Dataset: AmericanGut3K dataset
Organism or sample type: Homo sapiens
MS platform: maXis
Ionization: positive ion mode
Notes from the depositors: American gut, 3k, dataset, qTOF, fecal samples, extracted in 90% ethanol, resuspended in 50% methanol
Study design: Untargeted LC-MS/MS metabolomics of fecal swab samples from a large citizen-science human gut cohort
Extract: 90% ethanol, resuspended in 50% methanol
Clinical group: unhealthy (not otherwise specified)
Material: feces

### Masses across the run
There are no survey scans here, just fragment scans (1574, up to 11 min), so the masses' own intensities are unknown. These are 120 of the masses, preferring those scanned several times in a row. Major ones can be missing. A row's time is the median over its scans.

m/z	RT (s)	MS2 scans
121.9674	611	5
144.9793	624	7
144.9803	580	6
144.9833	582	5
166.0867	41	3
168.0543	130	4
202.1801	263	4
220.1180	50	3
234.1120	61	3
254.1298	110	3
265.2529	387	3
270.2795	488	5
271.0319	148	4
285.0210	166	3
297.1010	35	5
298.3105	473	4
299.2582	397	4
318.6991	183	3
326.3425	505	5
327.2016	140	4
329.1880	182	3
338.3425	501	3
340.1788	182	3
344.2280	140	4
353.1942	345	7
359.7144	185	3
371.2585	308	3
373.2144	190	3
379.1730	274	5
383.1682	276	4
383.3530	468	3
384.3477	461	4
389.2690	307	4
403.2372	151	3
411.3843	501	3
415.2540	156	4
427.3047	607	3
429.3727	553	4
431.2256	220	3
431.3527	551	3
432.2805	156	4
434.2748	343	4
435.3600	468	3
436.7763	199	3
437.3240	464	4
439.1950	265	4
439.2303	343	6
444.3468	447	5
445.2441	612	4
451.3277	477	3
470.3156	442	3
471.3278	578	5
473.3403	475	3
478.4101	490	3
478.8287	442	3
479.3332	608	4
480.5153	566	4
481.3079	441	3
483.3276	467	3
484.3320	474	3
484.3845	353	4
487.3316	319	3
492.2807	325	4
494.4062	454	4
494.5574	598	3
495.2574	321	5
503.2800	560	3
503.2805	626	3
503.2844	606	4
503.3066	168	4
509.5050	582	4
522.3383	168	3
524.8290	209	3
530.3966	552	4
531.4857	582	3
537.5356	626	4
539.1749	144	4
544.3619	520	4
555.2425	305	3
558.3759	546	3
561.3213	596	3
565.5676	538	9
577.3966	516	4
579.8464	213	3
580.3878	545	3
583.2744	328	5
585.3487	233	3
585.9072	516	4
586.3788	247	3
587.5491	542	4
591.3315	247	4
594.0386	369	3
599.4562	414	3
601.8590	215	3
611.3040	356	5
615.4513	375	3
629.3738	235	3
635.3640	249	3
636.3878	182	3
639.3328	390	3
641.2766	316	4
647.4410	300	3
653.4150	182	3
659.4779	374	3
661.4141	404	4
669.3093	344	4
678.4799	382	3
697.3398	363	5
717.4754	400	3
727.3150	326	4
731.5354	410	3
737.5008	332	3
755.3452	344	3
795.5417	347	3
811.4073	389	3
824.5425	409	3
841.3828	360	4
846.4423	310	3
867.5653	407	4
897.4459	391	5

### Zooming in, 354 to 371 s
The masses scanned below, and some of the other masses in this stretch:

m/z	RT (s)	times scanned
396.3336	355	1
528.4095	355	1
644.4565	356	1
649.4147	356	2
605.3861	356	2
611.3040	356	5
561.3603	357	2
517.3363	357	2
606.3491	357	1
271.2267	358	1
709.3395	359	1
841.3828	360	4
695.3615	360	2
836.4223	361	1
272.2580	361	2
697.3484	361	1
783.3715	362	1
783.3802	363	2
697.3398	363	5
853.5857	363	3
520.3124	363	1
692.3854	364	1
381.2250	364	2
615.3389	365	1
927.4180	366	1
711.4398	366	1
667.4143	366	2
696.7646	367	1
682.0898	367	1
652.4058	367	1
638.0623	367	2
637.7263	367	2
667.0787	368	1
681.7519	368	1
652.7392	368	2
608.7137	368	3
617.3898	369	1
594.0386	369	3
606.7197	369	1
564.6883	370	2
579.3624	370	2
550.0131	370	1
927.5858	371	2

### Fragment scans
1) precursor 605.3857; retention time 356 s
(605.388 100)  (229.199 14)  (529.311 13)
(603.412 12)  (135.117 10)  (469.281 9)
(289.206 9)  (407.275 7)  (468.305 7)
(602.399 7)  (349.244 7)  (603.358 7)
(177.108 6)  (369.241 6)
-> Composition C29H58NaO11+; not identified further. This ion alone may not settle the call.

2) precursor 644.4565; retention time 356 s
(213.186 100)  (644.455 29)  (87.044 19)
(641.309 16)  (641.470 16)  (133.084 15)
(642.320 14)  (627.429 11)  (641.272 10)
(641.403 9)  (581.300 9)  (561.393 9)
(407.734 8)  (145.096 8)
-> C31H66NO12+; most likely C31H62O12 as [M+NH4]+. No structure assigned. This scan alone may not settle the call.
Possible structures for C31H62O12 [M+NH4]+ (probability):
- CCCCCCCCCCC(=O)OCCOCCOCCOCCOCCOCCOCCOCCOCCOCCO (in silico) (0.17)
- other (0.83)
Peaks:
- m/z 644.455 precursor
- m/z 627.429 C31H63O12+ (NH3 lost)
- m/z 213.186 C13H25O2+
- m/z 87.044 C4H7O2+

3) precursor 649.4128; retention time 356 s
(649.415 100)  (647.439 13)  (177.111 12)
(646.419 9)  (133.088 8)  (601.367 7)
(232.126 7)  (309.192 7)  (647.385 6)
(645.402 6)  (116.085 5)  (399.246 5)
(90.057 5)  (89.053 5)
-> Comes out with scan 2, and together they fit one molecule, C31H62O12, as [M+NH4]+ there and [M+Na]+ here. So this ion is probably C31H62NaO12+.

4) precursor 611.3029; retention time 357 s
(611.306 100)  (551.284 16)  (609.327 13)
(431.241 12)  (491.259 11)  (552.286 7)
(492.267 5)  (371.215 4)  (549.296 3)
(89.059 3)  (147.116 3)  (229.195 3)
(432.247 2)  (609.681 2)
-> Best ion formula, uncertain: C29H48NaO12+. This scan alone may not settle the call.
Peaks:
- m/z 611.306 precursor
- m/z 492.267 C25H41NaO8+•
- m/z 491.259 C25H40NaO8+
- m/z 431.241 C23H36NaO6+
- m/z 229.195 C17H25+
- m/z 147.116 C11H15+
- m/z 89.059 C4H9O2+

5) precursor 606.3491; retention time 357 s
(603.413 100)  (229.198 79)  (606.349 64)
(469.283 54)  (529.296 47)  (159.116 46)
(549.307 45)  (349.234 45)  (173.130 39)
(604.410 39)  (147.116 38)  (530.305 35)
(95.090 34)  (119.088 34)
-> Best ion formula, uncertain: C29H52NO12+. This scan alone may not settle the call.

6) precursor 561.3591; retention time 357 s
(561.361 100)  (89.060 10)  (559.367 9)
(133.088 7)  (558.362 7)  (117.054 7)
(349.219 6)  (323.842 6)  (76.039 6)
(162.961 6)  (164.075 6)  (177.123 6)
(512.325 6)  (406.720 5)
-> Composition C27H54NaO10+; not identified further. This ion alone may not settle the call.

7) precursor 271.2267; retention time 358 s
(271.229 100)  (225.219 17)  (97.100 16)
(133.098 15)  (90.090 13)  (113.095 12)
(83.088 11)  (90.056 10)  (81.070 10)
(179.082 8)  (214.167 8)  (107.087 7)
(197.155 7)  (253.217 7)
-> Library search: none. Formula: undetermined. Neutral losses: H2O to 253.217. Fragments with one fitting formula: 81.070 C6H9+.

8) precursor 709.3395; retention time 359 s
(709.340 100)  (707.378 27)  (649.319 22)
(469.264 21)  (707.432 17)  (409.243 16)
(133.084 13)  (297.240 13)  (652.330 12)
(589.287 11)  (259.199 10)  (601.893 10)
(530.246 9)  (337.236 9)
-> Best ion formula, uncertain: C34H54NaO14+. This scan alone may not settle the call.

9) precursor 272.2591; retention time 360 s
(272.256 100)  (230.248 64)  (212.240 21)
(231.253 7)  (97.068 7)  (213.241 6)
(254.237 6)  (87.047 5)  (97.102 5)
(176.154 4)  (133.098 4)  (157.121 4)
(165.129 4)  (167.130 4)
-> C16H34NO2+; most likely C16H33NO2 as [M+H]+. No structure assigned. This scan alone may not settle the call.
Peaks:
- m/z 272.256 precursor
- m/z 230.248 C14H32NO+ (C2H2O lost)
- m/z 97.102 C7H13+

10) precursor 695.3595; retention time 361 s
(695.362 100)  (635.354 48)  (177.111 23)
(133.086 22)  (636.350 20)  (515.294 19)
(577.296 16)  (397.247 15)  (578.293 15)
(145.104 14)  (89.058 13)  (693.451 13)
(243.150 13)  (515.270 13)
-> Best ion formula, uncertain: C36H55O13+. This scan alone may not settle the call.

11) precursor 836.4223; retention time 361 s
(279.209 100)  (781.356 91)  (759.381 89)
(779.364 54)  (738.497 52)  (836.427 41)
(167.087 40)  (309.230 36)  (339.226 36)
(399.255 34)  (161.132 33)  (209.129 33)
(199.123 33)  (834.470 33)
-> Best ion formula, uncertain: C39H66NO18+. This ion alone may not settle the call.

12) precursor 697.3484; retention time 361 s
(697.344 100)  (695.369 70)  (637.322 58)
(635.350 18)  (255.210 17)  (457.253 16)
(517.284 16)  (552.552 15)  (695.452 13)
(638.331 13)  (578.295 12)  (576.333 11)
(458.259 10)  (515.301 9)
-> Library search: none. Formula: undetermined. Neutral losses: C6H12O6 to 517.284.

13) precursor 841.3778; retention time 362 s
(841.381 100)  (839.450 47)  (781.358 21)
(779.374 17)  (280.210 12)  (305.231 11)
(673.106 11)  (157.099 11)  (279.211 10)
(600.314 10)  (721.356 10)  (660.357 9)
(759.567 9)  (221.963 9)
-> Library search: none. Formula: undetermined. Neutral losses: C2H4O2 to 781.358.

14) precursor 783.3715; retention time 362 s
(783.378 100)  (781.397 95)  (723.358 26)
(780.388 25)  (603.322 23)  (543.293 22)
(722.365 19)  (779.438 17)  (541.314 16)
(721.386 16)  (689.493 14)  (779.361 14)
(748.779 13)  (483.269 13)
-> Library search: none. Formula: undetermined.

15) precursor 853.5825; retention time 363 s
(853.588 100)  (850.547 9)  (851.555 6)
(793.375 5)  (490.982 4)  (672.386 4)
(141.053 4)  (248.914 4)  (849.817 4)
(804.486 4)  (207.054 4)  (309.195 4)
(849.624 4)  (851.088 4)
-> Best ion formula, uncertain: C42H86NaO15+. This ion alone may not settle the call.

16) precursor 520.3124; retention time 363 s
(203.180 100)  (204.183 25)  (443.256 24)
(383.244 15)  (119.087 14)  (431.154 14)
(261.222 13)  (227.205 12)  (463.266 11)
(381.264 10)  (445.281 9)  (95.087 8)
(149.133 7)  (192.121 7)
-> Composition C25H46NO10+; not identified further. This scan alone may not settle the call.
Peaks:
- m/z 445.281 C23H41O8+ (C2H5NO2 lost)
- m/z 383.244 C21H35O6+
- m/z 381.264 C22H37O5+
- m/z 261.222 C18H29O+
- m/z 203.180 C15H23+
- m/z 149.133 C11H17+

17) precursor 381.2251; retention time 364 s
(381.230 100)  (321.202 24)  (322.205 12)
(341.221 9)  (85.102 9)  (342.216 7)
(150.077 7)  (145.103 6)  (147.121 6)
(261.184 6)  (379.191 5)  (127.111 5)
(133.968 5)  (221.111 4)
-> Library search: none. Formula: undetermined. Fragments with one fitting formula: 85.102 C6H13+.

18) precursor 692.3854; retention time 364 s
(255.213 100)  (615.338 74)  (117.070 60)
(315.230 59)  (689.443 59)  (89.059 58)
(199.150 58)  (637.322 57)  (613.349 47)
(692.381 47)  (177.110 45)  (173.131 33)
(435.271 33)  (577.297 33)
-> Best ion formula, uncertain: C33H58NO14+. This scan alone may not settle the call.

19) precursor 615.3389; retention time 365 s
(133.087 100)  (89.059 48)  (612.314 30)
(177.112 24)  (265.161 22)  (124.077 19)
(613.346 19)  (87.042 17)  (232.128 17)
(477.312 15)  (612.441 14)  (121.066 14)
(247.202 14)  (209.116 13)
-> Best ion formula, uncertain: C31H51O12+. This scan alone may not settle the call.

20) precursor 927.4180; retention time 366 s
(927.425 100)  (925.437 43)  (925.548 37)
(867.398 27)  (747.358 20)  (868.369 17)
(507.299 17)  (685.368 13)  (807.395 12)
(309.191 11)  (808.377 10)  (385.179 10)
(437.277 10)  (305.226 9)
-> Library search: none. Formula: undetermined. Neutral losses: C2H4O2 to 867.398, C6H12O6 to 747.358.

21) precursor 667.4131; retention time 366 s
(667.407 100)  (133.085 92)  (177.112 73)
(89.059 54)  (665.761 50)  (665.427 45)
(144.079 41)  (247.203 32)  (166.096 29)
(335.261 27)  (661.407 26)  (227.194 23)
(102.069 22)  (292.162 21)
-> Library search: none. Formula: undetermined. Fragments with one fitting formula: 89.059 C4H9O2+. Often a marker: 89.059 (polyethylene glycol unit); isomers are possible.

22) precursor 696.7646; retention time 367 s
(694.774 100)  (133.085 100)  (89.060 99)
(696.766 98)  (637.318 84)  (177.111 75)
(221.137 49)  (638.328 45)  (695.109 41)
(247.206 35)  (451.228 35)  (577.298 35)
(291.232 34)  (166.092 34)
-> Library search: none. Formula: undetermined. Fragments with one fitting formula: 89.060 C4H9O2+. Often a marker: 89.060 (polyethylene glycol unit); isomers are possible.

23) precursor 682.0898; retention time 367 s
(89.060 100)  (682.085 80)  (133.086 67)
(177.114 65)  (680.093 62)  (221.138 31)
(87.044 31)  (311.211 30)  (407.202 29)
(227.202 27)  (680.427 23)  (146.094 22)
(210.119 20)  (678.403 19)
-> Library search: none. Formula: undetermined. Fragments with one fitting formula: 89.060 C4H9O2+, 87.044 C4H7O2+. Often a marker: 89.060 (polyethylene glycol unit); isomers are possible.

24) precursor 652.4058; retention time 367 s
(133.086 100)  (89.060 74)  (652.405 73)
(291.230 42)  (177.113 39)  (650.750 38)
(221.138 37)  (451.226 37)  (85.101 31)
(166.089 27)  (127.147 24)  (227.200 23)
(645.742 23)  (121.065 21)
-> Best ion formula, uncertain: C35H58NO10+. The call may need more than this one scan.
Peaks:
- m/z 652.405 precursor
- m/z 291.230 C19H31O2+
- m/z 227.200 C14H27O2+
- m/z 121.065 C8H9O+
- m/z 85.101 C6H13+

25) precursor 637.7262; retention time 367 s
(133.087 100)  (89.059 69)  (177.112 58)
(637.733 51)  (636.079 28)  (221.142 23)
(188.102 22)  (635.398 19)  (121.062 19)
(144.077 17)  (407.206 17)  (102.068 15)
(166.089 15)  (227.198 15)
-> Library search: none. Formula: undetermined. Fragments with one fitting formula: 89.059 C4H9O2+. Often a marker: 89.059 (polyethylene glycol unit); isomers are possible.

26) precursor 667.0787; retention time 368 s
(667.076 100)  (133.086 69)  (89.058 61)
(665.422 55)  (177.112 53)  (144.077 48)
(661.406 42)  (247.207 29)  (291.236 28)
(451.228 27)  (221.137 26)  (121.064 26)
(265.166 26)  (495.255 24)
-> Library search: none. Formula: undetermined. Fragments with one fitting formula: 133.086 C6H13O3+. Often a marker: 133.086 (polyethylene glycol unit); isomers are possible.

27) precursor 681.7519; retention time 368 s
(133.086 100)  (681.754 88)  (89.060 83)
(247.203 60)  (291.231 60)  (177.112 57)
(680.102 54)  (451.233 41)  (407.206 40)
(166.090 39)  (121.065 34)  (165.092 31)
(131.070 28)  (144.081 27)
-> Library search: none. Formula: undetermined. Fragments with one fitting formula: 144.081 C10H10N+, 133.086 C6H13O3+, 131.070 C6H11O3+, 89.060 C4H9O2+. Often a marker: 133.086 (polyethylene glycol unit), 89.060 (polyethylene glycol unit); isomers are possible.

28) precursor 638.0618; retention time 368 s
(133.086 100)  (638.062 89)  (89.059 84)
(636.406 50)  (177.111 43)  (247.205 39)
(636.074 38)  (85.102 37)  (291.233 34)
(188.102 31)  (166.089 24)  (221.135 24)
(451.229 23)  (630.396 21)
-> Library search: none. Formula: undetermined. Fragments with one fitting formula: 89.059 C4H9O2+, 85.102 C6H13+. Often a marker: 89.059 (polyethylene glycol unit); isomers are possible.

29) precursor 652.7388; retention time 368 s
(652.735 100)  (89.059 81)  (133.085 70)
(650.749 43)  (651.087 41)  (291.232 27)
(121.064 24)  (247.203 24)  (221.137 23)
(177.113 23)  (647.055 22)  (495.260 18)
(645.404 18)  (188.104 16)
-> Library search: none. Formula: undetermined. Fragments with one fitting formula: 89.059 C4H9O2+. Often a marker: 89.059 (polyethylene glycol unit); isomers are possible.

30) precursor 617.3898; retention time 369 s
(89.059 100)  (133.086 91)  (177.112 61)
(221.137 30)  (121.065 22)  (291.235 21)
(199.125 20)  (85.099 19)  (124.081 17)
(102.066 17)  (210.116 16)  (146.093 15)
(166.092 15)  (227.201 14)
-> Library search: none. Formula: undetermined. Fragments with one fitting formula: 121.065 C8H9O+, 89.059 C4H9O2+. Often a marker: 89.059 (polyethylene glycol unit); isomers are possible.

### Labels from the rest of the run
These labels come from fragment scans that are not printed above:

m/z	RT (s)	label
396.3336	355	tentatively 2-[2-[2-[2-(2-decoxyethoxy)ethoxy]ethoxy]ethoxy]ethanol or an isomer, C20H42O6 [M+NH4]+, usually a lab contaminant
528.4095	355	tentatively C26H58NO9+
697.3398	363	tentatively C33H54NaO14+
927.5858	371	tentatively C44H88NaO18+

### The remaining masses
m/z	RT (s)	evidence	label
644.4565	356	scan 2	probably C31H62O12 [M+NH4]+
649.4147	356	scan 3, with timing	probably [M+Na]+ of the molecule that gives 644.4565 (C31H62O12)
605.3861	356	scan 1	probably C29H58NaO11+
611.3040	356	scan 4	tentatively C29H48NaO12+
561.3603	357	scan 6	probably C27H54NaO10+
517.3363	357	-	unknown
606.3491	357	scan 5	tentatively C29H52NO12+
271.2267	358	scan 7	unknown
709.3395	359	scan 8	tentatively C34H54NaO14+
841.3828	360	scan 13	unknown
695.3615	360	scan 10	tentatively C36H55O13+
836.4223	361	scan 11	tentatively C39H66NO18+
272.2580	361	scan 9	probably C16H33NO2 [M+H]+
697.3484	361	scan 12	unknown
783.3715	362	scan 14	unknown
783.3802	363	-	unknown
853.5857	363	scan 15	tentatively C42H86NaO15+
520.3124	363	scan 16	probably C25H46NO10+
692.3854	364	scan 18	tentatively C33H58NO14+
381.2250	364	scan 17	unknown
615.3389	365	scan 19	tentatively C31H51O12+
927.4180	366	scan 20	unknown
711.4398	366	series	likely an ethoxylated polymer, one of a series with steps of C2H4O
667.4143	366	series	likely an ethoxylated polymer, one of a series with steps of C2H4O
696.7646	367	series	likely an ethoxylated polymer, one of a series with steps of C2H4O
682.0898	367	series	likely an ethoxylated polymer, one of a series with steps of C2H4O
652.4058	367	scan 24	tentatively C35H58NO10+
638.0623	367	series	likely an ethoxylated polymer, one of a series with steps of C2H4O
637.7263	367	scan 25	unknown
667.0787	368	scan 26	unknown
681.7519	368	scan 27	unknown
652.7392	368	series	likely an ethoxylated polymer, one of a series with steps of C2H4O
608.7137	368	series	likely an ethoxylated polymer, one of a series with steps of C2H4O
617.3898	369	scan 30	unknown
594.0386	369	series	likely an ethoxylated polymer, one of a series with steps of C2H4O
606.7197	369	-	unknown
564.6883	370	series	likely an ethoxylated polymer, one of a series with steps of C2H4O
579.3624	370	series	likely an ethoxylated polymer, one of a series with steps of C2H4O
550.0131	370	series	likely an ethoxylated polymer, one of a series with steps of C2H4O

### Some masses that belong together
- At 356 s, 2 masses probably come from one molecule, C31H62O12: 644.4565 [M+NH4]+ and 649.4147 [M+Na]+.